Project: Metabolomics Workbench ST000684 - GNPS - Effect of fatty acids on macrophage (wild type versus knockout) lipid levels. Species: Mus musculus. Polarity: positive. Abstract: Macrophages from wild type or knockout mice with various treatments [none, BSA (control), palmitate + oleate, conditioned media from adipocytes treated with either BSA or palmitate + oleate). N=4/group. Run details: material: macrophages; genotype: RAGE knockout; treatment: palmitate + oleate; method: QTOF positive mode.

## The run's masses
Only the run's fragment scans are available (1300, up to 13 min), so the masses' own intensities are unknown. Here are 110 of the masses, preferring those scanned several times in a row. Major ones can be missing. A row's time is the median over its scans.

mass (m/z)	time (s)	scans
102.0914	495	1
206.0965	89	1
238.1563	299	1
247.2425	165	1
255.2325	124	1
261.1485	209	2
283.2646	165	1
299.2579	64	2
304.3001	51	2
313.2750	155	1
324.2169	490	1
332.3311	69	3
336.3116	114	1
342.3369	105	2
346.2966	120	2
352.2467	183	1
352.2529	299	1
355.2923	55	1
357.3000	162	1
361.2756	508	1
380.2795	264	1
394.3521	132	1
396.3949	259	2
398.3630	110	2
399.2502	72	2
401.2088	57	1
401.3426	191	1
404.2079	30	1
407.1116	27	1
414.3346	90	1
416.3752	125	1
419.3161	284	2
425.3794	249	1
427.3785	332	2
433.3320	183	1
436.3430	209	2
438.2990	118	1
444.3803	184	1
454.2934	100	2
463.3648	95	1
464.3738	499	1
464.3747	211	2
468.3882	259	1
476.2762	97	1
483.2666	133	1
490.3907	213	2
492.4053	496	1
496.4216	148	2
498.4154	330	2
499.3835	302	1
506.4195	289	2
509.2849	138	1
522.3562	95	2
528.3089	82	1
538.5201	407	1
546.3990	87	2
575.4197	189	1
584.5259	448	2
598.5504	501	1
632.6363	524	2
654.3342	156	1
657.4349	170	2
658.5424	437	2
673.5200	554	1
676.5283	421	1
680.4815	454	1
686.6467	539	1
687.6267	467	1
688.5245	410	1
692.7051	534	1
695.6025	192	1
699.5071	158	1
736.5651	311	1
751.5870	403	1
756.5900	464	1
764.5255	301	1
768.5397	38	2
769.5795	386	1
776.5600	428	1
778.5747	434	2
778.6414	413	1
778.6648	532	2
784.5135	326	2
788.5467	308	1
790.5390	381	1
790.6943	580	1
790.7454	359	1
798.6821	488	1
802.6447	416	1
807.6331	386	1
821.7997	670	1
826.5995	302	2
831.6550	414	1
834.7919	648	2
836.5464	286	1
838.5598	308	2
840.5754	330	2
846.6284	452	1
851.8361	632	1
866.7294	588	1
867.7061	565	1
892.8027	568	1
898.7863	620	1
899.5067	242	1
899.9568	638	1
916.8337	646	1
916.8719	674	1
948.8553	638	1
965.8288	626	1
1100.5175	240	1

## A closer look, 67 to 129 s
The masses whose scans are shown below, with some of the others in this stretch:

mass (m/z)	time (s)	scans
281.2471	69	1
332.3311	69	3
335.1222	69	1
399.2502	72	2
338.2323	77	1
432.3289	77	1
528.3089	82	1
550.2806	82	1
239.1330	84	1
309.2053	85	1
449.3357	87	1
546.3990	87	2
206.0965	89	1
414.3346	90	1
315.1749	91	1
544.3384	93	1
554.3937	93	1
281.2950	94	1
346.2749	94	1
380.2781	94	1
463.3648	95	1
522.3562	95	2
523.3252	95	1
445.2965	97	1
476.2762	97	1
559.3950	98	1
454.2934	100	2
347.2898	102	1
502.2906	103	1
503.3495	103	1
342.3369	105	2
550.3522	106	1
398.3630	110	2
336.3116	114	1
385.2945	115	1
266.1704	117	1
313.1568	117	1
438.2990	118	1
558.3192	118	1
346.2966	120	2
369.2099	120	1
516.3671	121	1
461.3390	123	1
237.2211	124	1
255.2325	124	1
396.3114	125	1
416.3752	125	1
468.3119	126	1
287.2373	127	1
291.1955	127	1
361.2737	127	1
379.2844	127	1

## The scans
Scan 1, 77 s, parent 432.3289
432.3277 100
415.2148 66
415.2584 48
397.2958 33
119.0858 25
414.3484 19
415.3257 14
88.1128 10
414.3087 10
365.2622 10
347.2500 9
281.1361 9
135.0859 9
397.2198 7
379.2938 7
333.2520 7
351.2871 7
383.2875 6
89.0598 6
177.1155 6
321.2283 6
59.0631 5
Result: Fragments with one fitting formula: 119.0858 C9H11+, 89.0598 C4H9O2+, 88.1128 C5H14N+. Formula: undetermined. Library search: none.

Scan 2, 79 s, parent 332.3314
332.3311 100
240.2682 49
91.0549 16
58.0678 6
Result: Benzyl-dimethyl-tetradecylammonium, CCCCCCCCCCCCCC[N+](C)(C)Cc1ccccc1 or a close isomer (C23H42N, [M]+). Class: Benzene and substituted derivatives.
Peak assignments: 332.3311: C23H42N+ precursor; 240.2682: C16H34N+ (loss of C7H8); 91.0549: C7H7+

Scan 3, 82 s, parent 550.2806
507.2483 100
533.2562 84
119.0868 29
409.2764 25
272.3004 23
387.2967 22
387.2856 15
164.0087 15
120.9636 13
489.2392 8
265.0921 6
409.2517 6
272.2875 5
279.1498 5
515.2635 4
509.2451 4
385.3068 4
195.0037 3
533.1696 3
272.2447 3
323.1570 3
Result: Tentative formulas, best first: C30H40ClF3N3O+ 0.14. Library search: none.

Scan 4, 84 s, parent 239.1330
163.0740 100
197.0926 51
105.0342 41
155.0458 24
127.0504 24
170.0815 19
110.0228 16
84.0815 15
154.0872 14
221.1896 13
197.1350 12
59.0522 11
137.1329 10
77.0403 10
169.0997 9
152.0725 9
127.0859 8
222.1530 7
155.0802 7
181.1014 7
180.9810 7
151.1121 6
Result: Fragments with one fitting formula: 137.1329 C10H17+, 84.0815 C5H10N+. Formula: undetermined. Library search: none.

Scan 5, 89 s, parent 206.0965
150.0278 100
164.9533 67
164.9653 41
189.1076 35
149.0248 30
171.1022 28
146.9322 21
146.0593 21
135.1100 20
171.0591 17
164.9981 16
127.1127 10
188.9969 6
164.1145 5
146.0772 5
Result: Losses from the precursor: H2O + NH3 to 171.0591. Formula: undetermined. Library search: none.

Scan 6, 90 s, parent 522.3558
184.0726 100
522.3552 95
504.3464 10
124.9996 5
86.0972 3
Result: Ion formula C26H53NO7P+; adduct and structure open. Class: Glycerophospholipids.
Peak assignments: 522.3552: C26H53NO7P+ precursor; 504.3464: C26H51NO6P+ (loss of H2O); 184.0726: C5H15NO4P+; 124.9996: C2H6O4P+

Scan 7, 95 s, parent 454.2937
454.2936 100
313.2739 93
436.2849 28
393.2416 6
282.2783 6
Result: Level 3: LPE 16:0 | C21H44NO7P | [M+H]+. The spectrum gives chain length, not branching or attachment site.
Peak assignments: 454.2936: C21H45NO7P+ precursor; 393.2416: C19H38O6P+ (loss of C2H7NO); 313.2739: C19H37O3+; 282.2783: C18H36NO+

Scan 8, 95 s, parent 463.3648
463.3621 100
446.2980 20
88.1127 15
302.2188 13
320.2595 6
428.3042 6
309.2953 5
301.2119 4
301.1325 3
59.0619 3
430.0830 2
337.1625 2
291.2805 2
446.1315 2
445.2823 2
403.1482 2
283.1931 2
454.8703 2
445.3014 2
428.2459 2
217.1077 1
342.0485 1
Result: Fragments with one fitting formula: 88.1127 C5H14N+. Formula: undetermined. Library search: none.

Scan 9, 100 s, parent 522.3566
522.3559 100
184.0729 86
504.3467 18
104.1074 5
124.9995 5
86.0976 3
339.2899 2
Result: Level 3: LPC 18:1 | C26H52NO7P | [M+H]+. The chain is known only by its carbons and double bonds.
Peak assignments: 522.3559: C26H53NO7P+ precursor; 504.3467: C26H51NO6P+ (loss of H2O); 184.0729: C5H15NO4P+; 124.9995: C2H6O4P+; 104.1074: C5H14NO+

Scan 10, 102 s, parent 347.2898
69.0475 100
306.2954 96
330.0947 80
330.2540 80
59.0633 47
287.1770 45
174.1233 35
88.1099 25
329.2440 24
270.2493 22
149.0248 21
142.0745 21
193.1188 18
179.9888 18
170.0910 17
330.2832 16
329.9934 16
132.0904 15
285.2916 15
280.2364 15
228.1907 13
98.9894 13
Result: Formula: undetermined. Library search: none.

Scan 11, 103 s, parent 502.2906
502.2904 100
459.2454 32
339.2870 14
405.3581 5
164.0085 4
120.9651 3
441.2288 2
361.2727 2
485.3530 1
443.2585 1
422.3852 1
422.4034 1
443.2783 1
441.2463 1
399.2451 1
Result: C23H46NNaO7P+; most likely C23H46NO7P as [M+Na]+. No structure assigned. Class: Glycerophospholipids.
Peak assignments: 502.2904: C23H46NNaO7P+ precursor; 459.2454: C21H41NaO7P+ (loss of C2H5N); 361.2727: C21H38NaO3+; 339.2870: C19H40NaO3+; 164.0085: C2H8NNaO4P+

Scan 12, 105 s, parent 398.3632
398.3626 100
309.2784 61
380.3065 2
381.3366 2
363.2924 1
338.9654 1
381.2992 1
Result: Ion formula C24H48NO3+; adduct and structure open. Class: Fatty Acyls.
Possible structures for C24H48NO3 [M]+ (probability): 0.11 CCCCCCCCC=CCCCCCCCC(=O)OCC[N+](C)(C)CCO; 0.89 not listed
Peak assignments: 398.3626: C24H48NO3+ precursor; 309.2784: C20H37O2+ (loss of C4H11NO)

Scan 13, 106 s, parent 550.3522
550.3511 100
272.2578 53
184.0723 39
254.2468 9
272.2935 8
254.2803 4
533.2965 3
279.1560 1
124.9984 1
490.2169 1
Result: Tentative composition C27H53NO8P+. Class: Glycerophospholipids.
Peak assignments: 550.3511: C27H53NO8P+ precursor; 272.2935: C17H38NO+; 272.2578: C16H34NO2+; 254.2468: C16H32NO+; 184.0723: C5H15NO4P+

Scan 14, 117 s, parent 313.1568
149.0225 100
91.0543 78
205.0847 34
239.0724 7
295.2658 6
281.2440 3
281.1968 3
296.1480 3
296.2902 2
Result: Fragments with one fitting formula: 91.0543 C7H7+. Tentative formulas, best first: C16H26O4P+ 0.53; C15H25N2O3S+ 0.12. The first would be C16H25O4P as [M+H]+. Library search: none.

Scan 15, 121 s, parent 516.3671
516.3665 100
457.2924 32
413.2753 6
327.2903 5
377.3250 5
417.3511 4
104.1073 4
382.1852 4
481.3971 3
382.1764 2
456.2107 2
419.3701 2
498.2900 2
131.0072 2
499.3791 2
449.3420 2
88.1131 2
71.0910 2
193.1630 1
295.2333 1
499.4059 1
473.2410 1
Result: Losses from the precursor: C3H9N to 457.2924. Fragments with one fitting formula: 104.1073 C5H14NO+. Formula: undetermined. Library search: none.

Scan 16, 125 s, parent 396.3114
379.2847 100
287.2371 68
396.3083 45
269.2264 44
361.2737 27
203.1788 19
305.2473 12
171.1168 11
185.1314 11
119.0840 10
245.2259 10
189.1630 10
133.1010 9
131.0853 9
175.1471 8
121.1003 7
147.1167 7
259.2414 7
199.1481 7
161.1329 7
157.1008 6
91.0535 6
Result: A weak lead: MG 20:4, C23H38O4, [M+NH4]+.
Peak assignments: 396.3083: C23H42NO4+ precursor; 379.2847: C23H39O4+ (loss of NH3); 361.2737: C23H37O3+ (loss of H2O + NH3); 305.2473: C20H33O2+ (loss of C3H9NO2); 287.2371: C20H31O+; 269.2264: C20H29+; 259.2414: C19H31+; 245.2259: C18H29+; 203.1788: C15H23+; 199.1481: C15H19+; 189.1630: C14H21+; 185.1314: C14H17+; 175.1471: C13H19+; 171.1168: C13H15+; 161.1329: C12H17+; 157.1008: C12H13+; 147.1167: C11H15+; 133.1010: C10H13+; 131.0853: C10H11+; 121.1003: C9H13+; 91.0535: C7H7+

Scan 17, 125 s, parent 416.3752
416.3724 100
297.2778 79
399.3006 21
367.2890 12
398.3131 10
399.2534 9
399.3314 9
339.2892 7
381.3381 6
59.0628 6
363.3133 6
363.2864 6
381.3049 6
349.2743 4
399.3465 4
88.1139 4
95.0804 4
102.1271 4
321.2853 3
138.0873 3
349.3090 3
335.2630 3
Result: Tentative composition C24H50NO4+.
Possible structures for C24H46O4 [M+NH4]+ (probability): 0.11 Dilauroyl peroxide, CCCCCCCCCCCC(=O)OOC(=O)CCCCCCCCCCC; 0.89 not listed
Peak assignments: 416.3724: C24H50NO4+ precursor; 399.3465: C24H47O4+ (loss of NH3); 381.3381: C24H45O3+ (loss of H2O + NH3); 349.3090: C23H41O2+; 339.2892: C21H39O3+; 297.2778: C19H37O2+; 102.1271: C6H16N+

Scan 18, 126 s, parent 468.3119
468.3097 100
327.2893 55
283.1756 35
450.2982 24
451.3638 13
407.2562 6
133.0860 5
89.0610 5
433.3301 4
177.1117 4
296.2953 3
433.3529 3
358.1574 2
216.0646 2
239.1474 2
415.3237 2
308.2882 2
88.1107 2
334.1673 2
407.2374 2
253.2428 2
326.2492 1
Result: Ion formula C22H47NO7P+; adduct and structure open. Class: Glycerophospholipids.
Peak assignments: 468.3097: C22H47NO7P+ precursor; 450.2982: C22H45NO6P+ (loss of H2O); 407.2562: C20H40O6P+ (loss of C2H7NO); 327.2893: C20H39O3+; 296.2953: C19H38NO+; 177.1117: C8H17O4+; 133.0860: C6H13O3+

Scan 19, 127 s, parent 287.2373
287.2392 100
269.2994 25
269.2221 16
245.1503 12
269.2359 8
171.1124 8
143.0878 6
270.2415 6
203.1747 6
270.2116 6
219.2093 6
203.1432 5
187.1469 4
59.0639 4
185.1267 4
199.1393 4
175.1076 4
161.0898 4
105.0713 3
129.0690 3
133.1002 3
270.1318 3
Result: Fragments with one fitting formula: 133.1002 C10H13+, 129.0690 C10H9+. Formula: undetermined. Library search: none.

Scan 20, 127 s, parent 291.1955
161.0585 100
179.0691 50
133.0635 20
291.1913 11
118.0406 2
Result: Tentative composition C18H27O3+. This spectrum alone may not be enough to confirm it.

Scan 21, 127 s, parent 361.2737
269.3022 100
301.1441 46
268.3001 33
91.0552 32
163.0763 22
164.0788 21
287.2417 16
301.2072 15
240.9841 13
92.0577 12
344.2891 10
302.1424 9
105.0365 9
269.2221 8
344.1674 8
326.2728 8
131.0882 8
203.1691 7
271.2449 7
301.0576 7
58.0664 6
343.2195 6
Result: Tentative composition C23H37O3+. This scan alone may not settle the call.

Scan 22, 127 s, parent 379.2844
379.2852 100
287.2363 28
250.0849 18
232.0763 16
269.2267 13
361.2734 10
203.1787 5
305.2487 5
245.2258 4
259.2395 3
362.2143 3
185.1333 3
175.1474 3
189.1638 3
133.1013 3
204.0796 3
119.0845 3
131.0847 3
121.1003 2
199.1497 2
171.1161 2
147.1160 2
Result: Comes out with scan 16, and the two masses fit one molecule, C23H38O4, as [M+NH4]+ there and [M+H]+ here. So this ion is probably C23H39O4+.
Peak assignments: 379.2852: C23H39O4+ precursor; 361.2734: C23H37O3+ (loss of H2O); 305.2487: C20H33O2+ (loss of C3H6O2); 287.2363: C20H31O+ (loss of C3H8O3); 269.2267: C20H29+; 245.2258: C18H29+; 203.1787: C15H23+; 189.1638: C14H21+; 185.1333: C14H17+; 175.1474: C13H19+; 171.1161: C13H15+; 147.1160: C11H15+; 133.1013: C10H13+; 131.0847: C10H11+; 121.1003: C9H13+; 119.0845: C9H11+

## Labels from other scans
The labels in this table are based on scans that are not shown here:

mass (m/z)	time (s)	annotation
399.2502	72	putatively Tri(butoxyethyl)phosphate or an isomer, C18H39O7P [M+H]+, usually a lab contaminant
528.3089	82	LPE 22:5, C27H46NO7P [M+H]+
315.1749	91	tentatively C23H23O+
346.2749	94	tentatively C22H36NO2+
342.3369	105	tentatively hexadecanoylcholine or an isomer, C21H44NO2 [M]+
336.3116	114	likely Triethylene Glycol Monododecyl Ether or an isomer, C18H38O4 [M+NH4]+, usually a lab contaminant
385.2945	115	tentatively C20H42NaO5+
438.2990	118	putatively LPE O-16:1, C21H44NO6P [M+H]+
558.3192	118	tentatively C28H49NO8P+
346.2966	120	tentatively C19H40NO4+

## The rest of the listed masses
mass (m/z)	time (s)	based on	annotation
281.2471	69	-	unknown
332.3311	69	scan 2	Benzyl-dimethyl-tetradecylammonium or an isomer, C23H42N [M]+, usually a lab contaminant
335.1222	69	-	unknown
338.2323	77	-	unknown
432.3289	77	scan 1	unknown
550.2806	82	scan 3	unknown
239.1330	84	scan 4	unknown
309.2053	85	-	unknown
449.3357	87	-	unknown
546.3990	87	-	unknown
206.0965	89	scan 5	unknown
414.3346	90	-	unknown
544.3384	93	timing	probably [M+Na]+ of the molecule that gives 522.3562 (LPC 18:1)
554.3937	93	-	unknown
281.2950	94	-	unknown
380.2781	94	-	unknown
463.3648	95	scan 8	unknown
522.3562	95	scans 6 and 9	LPC 18:1, C26H52NO7P [M+H]+
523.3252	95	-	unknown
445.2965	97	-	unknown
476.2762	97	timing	probably [M+Na]+ of the molecule that gives 454.2934 (LPE 16:0)
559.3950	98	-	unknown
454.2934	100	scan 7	LPE 16:0, C21H44NO7P [M+H]+
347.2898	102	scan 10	unknown
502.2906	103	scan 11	probably C23H46NO7P [M+Na]+
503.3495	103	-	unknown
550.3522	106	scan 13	tentatively C27H53NO8P+
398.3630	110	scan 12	C24H48NO3+
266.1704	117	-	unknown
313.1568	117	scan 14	unknown
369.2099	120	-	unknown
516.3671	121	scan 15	unknown
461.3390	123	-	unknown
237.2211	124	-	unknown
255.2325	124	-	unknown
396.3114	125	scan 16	tentatively MG 20:4, C23H38O4 [M+NH4]+
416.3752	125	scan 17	tentatively C24H50NO4+
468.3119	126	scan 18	C22H47NO7P+
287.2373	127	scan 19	unknown
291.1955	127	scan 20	tentatively C18H27O3+
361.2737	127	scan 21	tentatively C23H37O3+
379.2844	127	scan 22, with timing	probably [M+H]+ of the molecule that gives 396.3114 (tentatively MG 20:4)

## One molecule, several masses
- At 95 s, 2 masses probably come from one molecule, LPC 18:1 (C26H52NO7P): 522.3562 [M+H]+ and 544.3384 [M+Na]+.
- At 100 s, 2 masses probably come from one molecule, LPE 16:0 (C21H44NO7P): 454.2934 [M+H]+ and 476.2762 [M+Na]+.
- At 125 s, 2 masses probably come from one molecule, tentatively MG 20:4 (C23H38O4): 396.3114 [M+NH4]+ and 379.2844 [M+H]+.